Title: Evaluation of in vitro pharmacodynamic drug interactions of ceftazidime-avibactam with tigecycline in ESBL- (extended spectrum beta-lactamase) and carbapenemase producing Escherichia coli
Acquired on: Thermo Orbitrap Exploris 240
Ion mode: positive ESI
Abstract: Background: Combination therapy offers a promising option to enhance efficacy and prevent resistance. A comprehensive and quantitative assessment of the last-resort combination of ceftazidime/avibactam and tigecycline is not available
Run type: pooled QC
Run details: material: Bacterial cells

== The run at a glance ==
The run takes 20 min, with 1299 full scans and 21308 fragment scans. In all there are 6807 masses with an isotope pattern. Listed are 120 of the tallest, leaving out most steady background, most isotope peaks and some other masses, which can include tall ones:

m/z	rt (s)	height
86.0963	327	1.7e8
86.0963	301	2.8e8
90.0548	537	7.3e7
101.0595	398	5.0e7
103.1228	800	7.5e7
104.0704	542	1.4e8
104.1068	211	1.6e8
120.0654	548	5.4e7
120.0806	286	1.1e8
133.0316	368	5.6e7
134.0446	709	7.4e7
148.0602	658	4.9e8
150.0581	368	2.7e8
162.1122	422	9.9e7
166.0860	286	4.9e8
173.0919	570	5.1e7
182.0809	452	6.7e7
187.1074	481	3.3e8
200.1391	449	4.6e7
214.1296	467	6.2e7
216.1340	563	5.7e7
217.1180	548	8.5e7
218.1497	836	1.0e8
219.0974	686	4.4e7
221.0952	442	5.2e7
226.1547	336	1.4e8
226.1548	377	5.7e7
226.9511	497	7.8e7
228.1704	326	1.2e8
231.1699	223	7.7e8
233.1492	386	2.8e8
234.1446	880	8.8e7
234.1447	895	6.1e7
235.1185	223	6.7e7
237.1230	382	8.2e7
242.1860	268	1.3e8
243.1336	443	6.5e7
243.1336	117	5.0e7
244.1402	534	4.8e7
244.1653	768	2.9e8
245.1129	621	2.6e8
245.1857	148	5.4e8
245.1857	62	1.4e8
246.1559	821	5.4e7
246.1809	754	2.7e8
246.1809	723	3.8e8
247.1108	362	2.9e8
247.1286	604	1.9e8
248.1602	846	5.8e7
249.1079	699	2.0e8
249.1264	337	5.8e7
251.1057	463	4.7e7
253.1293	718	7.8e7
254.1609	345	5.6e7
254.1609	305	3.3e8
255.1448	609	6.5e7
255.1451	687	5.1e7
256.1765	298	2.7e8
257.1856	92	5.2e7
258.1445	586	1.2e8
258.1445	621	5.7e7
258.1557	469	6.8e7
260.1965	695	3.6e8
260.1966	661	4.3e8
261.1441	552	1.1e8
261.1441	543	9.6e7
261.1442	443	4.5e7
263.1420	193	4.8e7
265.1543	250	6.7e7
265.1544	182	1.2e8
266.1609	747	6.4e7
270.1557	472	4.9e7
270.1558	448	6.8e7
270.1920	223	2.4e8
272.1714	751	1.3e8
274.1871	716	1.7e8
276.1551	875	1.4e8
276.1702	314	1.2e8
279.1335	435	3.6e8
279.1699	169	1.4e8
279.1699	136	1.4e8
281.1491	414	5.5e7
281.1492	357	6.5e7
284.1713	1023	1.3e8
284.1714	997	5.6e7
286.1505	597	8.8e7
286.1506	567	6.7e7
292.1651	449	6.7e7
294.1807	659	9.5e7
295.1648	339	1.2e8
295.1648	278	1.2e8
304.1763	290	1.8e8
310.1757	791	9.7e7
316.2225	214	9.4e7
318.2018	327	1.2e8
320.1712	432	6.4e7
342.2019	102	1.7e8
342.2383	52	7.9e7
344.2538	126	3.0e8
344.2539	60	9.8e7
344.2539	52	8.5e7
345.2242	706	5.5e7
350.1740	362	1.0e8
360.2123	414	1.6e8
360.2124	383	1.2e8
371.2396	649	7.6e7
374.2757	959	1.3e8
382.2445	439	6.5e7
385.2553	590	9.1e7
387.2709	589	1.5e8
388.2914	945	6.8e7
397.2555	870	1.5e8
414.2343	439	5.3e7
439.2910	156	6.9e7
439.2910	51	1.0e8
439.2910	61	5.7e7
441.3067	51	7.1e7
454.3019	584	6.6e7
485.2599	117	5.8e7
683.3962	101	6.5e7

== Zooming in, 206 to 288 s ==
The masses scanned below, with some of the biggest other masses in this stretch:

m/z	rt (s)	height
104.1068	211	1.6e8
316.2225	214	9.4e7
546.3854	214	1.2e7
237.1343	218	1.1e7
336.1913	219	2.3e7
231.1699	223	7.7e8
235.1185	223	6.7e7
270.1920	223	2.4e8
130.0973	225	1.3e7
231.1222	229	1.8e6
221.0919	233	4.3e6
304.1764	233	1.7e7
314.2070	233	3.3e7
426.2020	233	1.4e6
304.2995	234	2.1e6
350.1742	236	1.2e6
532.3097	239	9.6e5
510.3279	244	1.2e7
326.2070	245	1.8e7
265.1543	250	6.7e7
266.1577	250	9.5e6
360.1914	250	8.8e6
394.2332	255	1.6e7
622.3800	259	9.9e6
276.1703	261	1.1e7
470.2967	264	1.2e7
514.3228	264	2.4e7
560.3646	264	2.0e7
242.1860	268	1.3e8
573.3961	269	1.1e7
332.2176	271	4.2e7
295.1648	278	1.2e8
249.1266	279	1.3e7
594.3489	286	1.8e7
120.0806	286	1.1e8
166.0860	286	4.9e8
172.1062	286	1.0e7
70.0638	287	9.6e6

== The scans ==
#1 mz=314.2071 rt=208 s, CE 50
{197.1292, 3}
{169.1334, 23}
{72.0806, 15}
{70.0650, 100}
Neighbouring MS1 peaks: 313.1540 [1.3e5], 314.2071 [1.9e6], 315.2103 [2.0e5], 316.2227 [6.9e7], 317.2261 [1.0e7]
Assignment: [M+H]+ of C15H27N3O4; a weak lead is Pro-Val-Val, CC(C)C(NC(=O)C(NC(=O)C1CCCN1)C(C)C)C(=O)O or something close to it. Estimated probability 0.67.
Assigned peaks: m/z 70.0650 C4H8N+; m/z 72.0806 C4H10N+; m/z 169.1334 C9H17N2O+

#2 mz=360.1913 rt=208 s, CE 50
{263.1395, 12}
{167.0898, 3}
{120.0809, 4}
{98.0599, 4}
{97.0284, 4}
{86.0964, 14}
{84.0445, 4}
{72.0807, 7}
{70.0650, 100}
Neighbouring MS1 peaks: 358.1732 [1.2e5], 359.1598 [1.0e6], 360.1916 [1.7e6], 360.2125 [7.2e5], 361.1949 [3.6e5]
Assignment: Likely Pro-Pro-Phe, O=C(O)C(Cc1ccccc1)NC(=O)C1CCCN1C(=O)C1CCCN1 or a close isomer (C19H25N3O4, [M+H]+). Estimated probability 0.73.
Assigned peaks: m/z 70.0650 C4H8N+; m/z 72.0807 C4H10N+; m/z 86.0964 C5H12N+; m/z 98.0599 C5H8NO+; m/z 263.1395 C14H19N2O3+

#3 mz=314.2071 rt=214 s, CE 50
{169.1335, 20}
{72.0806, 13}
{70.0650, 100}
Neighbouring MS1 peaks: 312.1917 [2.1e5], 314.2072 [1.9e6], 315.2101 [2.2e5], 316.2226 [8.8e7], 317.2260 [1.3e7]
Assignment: [M+H]+ of C15H27N3O4; a weak lead is Pro-Val-Val, CC(C)C(NC(=O)C(NC(=O)C1CCCN1)C(C)C)C(=O)O or something close to it. Estimated probability 0.67.
Assigned peaks: m/z 70.0650 C4H8N+; m/z 72.0806 C4H10N+; m/z 169.1335 C9H17N2O+

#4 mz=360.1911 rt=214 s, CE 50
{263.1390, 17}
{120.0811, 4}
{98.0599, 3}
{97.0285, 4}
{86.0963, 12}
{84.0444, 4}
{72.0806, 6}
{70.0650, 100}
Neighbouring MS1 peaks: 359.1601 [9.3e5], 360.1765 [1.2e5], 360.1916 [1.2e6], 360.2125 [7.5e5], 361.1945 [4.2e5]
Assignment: Likely Pro-Pro-Phe, O=C(O)C(Cc1ccccc1)NC(=O)C1CCCN1C(=O)C1CCCN1 or a close isomer (C19H25N3O4, [M+H]+). Estimated probability 0.73.
Assigned peaks: m/z 70.0650 C4H8N+; m/z 72.0806 C4H10N+; m/z 84.0444 C4H6NO+; m/z 86.0963 C5H12N+; m/z 263.1390 C14H19N2O3+

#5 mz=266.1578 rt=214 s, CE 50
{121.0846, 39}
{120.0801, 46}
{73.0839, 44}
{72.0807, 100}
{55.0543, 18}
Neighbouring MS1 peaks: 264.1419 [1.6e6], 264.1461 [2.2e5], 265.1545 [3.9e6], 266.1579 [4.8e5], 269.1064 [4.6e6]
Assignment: Likely Valylphenylalanine, CC(C)C(N)C(=O)NC(Cc1ccccc1)C(=O)O or a close isomer (C14H20N2O3, [M+H]+). Estimated probability 0.72. Likely class: Carboxylic acids and derivatives. What was isolated is the M+1 isotope of that ion.

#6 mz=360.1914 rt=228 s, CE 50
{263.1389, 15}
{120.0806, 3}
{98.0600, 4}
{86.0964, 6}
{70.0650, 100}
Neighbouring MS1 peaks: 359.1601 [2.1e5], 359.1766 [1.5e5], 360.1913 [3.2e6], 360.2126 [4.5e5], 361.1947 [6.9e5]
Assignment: Likely Pro-Pro-Phe, O=C(O)C(Cc1ccccc1)NC(=O)C1CCCN1C(=O)C1CCCN1 or a close isomer (C19H25N3O4, [M+H]+). Estimated probability 0.73.
Assigned peaks: m/z 70.0650 C4H8N+; m/z 86.0964 C5H12N+; m/z 98.0600 C5H8NO+; m/z 263.1389 C14H19N2O3+

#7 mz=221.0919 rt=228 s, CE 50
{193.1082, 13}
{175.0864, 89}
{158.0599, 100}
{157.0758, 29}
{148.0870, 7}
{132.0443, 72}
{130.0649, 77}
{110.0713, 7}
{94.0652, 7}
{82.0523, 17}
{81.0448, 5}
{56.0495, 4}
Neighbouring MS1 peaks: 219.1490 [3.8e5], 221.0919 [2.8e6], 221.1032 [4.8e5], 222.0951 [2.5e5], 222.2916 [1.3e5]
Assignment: [M+H]+ of C11H12N2O3; best candidate, uncertain: Oxindolylalanine, NC(CC1C(=O)Nc2ccccc21)C(=O)O. Estimated probability 0.58.
Ranked candidates for C11H12N2O3 [M+H]+: Oxindolylalanine, NC(CC1C(=O)Nc2ccccc21)C(=O)O: 0.58; O=C(O)C1CC2c3ccccc3NOC2N1: 0.06; O=C(O)C1CC2(O)c3ccccc3NC2N1: 0.05; something else: 0.31
Assigned peaks: m/z 81.0448 C4H5N2+; m/z 94.0652 C6H8N+; m/z 130.0649 C9H8N+; m/z 132.0443 C8H6NO+; m/z 157.0758 C10H9N2+; m/z 158.0599 C10H8NO+; m/z 175.0864 C10H11N2O+

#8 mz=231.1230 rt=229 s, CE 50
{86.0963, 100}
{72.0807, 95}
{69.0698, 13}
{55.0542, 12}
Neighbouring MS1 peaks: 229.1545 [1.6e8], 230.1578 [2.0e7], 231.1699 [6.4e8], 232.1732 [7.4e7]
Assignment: Low-mass fragments fit 86.0963 C5H12N+, 72.0807 C4H10N+, 69.0698 C5H9+, 55.0542 C4H7+. No formula scored well. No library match. The spectrum may be mixed.

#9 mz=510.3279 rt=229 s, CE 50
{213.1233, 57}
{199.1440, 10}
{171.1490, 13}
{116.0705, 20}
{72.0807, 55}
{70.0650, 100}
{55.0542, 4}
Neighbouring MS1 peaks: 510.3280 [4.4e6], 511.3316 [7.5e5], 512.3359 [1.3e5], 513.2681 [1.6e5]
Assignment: [M+H]+ of C25H43N5O6; a weak lead is CC(C)C(N)C(=O)NC(C(=O)NC(C(=O)N1CCCC1C(=O)N1CCCC1C(=O)O)C(C)C)C(C)C or something close to it. Estimated probability 0.53.
Ranked candidates for C25H43N5O6 [M+H]+: CC(C)C(N)C(=O)NC(C(=O)NC(C(=O)N1CCCC1C(=O)N1CCCC1C(=O)O)C(C)C)C(C)C: 0.47; something else: 0.53
Assigned peaks: m/z 70.0650 C4H8N+; m/z 72.0807 C4H10N+; m/z 116.0705 C5H10NO2+; m/z 171.1490 C9H19N2O+; m/z 199.1440 C10H19N2O2+; m/z 213.1233 C10H17N2O3+

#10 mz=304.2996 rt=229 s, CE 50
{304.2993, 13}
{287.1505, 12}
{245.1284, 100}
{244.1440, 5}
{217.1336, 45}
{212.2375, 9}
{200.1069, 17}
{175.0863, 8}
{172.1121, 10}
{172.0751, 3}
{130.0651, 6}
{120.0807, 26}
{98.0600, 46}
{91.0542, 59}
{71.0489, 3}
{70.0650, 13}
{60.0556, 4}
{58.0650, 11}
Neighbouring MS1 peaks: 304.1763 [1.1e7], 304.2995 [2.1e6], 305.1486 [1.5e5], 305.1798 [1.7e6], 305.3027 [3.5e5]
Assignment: Tentative composition C21H38N+. Some main peaks are unassigned, so the spectrum may be mixed. The spectrum may be mixed.

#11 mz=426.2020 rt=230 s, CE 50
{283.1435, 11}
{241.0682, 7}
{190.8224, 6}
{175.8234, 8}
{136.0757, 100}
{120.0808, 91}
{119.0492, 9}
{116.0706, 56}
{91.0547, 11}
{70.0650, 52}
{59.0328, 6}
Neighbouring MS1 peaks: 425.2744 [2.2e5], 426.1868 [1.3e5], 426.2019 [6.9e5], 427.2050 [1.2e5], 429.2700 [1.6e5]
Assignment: Likely Phe-Tyr-Pro, NC(Cc1ccccc1)C(=O)NC(Cc1ccc(O)cc1)C(=O)N1CCCC1C(=O)O or a close isomer (C23H27N3O5, [M+H]+). Estimated probability 0.74.
Assigned peaks: m/z 70.0650 C4H8N+; m/z 91.0547 C7H7+; m/z 116.0706 C5H10NO2+; m/z 119.0492 C8H7O+; m/z 120.0808 C8H10N+; m/z 136.0757 C8H10NO+; m/z 283.1435 C17H19N2O2+

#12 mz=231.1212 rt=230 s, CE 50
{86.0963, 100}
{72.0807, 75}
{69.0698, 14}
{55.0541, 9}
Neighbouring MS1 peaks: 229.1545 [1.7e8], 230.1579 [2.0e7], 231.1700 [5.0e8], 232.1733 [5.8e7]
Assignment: Low-mass fragments fit 86.0963 C5H12N+, 72.0807 C4H10N+, 69.0698 C5H9+, 55.0541 C4H7+. Ranked ion formulas (unconfirmed): C10H16N4NaO+, score 0.32. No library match. The spectrum may be mixed.

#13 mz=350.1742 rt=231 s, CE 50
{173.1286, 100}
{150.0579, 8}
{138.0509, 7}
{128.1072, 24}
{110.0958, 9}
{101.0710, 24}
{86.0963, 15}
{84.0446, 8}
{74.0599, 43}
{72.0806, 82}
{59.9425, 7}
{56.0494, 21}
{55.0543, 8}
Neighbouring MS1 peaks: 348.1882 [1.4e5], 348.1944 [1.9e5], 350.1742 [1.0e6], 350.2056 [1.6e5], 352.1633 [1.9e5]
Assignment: [M+H]+ of C14H27N3O5S; a weak lead is Thr-Val-Met, CSCCC(NC(=O)C(NC(=O)C(N)C(C)O)C(C)C)C(=O)O or something close to it. Estimated probability 0.67.
Assigned peaks: m/z 55.0543 C4H7+; m/z 56.0494 C3H6N+; m/z 72.0806 C4H10N+; m/z 74.0599 C3H8NO+; m/z 84.0446 C4H6NO+; m/z 86.0963 C5H12N+; m/z 101.0710 C4H9N2O+; m/z 110.0958 C7H12N+; m/z 128.1072 C7H14NO+; m/z 150.0579 C5H12NO2S+; m/z 173.1286 C8H17N2O2+

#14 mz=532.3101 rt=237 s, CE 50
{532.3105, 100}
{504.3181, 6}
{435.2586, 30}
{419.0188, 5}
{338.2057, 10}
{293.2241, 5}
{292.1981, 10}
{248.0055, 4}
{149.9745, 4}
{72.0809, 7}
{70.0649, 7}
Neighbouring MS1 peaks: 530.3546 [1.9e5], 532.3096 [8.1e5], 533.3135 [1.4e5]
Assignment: Elutes with scan 9, and together they fit one molecule, C25H43N5O6, as [M+H]+ there and [M+Na]+ here. So this ion is probably C25H43N5NaO6+.
Ranked candidates for C25H43N5O6 [M+Na]+: CC(C)C(N)C(=O)NC(C(=O)NC(C(=O)N1CCCC1C(=O)N1CCCC1C(=O)O)C(C)C)C(C)C: 0.12; CCC(C)C(NC(=O)C(C)N)C(=O)NC(CC(C)C)C(=O)N1CCCC1C(=O)N1CCCC1C(=O)O: 0.06; CC(C)CC(N)C(=O)NC(C)C(=O)NC(CC(C)C)C(=O)N1CCCC1C(=O)N1CCCC1C(=O)O: 0.04; something else: 0.78
Assigned peaks: m/z 70.0649 C4H8N+; m/z 72.0809 C4H10N+; m/z 292.1981 C11H26N5O4+; m/z 532.3105 precursor

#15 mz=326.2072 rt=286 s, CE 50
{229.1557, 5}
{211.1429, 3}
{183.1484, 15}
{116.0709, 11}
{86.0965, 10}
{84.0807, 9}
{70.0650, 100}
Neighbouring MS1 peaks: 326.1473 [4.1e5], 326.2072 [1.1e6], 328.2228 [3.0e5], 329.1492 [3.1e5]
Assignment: C16H28N3O4+; most likely C16H27N3O4 as [M+H]+. No structure assigned. Estimated probability 0.98.
Ranked candidates for C16H27N3O4 [M+H]+: Pro-Ile-Pro, CCC(C)C(NC(=O)C1CCCN1)C(=O)N1CCCC1C(=O)O: 0.15; Ile-Pro-Pro, CCC(C)C(N)C(=O)N1CCCC1C(=O)N1CCCC1C(=O)O: 0.08; Pro-Leu-Pro, CC(C)CC(NC(=O)C1CCCN1)C(=O)N1CCCC1C(=O)O: 0.07; something else: 0.70
Assigned peaks: m/z 70.0650 C4H8N+; m/z 84.0807 C5H10N+; m/z 86.0965 C5H12N+; m/z 116.0709 C5H10NO2+; m/z 183.1484 C10H19N2O+

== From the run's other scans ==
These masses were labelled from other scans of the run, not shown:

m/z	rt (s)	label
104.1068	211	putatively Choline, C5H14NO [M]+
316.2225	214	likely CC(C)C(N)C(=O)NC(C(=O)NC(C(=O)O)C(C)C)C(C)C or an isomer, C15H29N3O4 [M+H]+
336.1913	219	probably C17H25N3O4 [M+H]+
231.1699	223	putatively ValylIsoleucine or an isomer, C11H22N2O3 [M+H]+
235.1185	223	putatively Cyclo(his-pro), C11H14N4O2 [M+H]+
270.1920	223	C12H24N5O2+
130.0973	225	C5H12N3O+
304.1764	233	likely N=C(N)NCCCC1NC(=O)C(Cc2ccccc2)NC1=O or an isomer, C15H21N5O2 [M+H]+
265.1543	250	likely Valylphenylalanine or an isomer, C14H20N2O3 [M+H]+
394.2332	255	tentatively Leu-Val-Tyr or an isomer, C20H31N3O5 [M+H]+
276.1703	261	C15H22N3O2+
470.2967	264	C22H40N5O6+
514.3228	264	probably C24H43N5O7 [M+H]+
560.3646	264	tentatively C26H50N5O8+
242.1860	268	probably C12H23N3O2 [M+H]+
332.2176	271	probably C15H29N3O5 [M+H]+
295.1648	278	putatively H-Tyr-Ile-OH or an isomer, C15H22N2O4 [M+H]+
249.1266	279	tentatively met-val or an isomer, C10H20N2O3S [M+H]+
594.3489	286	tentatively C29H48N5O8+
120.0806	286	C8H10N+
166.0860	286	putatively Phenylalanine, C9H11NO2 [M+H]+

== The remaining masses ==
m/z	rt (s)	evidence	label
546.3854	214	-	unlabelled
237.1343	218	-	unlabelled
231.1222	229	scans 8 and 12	unlabelled
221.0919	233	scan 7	tentatively Oxindolylalanine, C11H12N2O3 [M+H]+
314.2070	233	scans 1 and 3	tentatively Pro-Val-Val or an isomer, C15H27N3O4 [M+H]+
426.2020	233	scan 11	likely Phe-Tyr-Pro or an isomer, C23H27N3O5 [M+H]+
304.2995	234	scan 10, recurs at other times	tentatively C21H38N+ (the spectrum may be mixed) (perhaps background, or a peak's tail)
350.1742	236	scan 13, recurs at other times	tentatively Thr-Val-Met or an isomer, C14H27N3O5S [M+H]+ (perhaps background, or a peak's tail)
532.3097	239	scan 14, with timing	probably [M+Na]+ of the molecule that gives 510.3279 (C25H43N5O6)
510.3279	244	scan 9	tentatively CC(C)C(N)C(=O)NC(C(=O)NC(C(=O)N1CCCC1C(=O)N1CCCC1C(=O)O)C(C)C)C(C)C or an isomer, C25H43N5O6 [M+H]+
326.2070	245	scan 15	probably C16H27N3O4 [M+H]+
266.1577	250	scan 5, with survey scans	probably an isotope peak of 265.1543
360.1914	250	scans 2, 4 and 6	likely Pro-Pro-Phe or an isomer, C19H25N3O4 [M+H]+
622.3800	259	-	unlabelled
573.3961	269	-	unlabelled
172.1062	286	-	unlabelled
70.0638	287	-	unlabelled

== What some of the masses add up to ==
- At 244 s, 2 masses probably come from one molecule, tentatively CC(C)C(N)C(=O)NC(C(=O)NC(C(=O)N1CCCC1C(=O)N1CCCC1C(=O)O)C(C)C)C(C)C or an isomer (C25H43N5O6): 510.3279 [M+H]+ and 532.3097 [M+Na]+.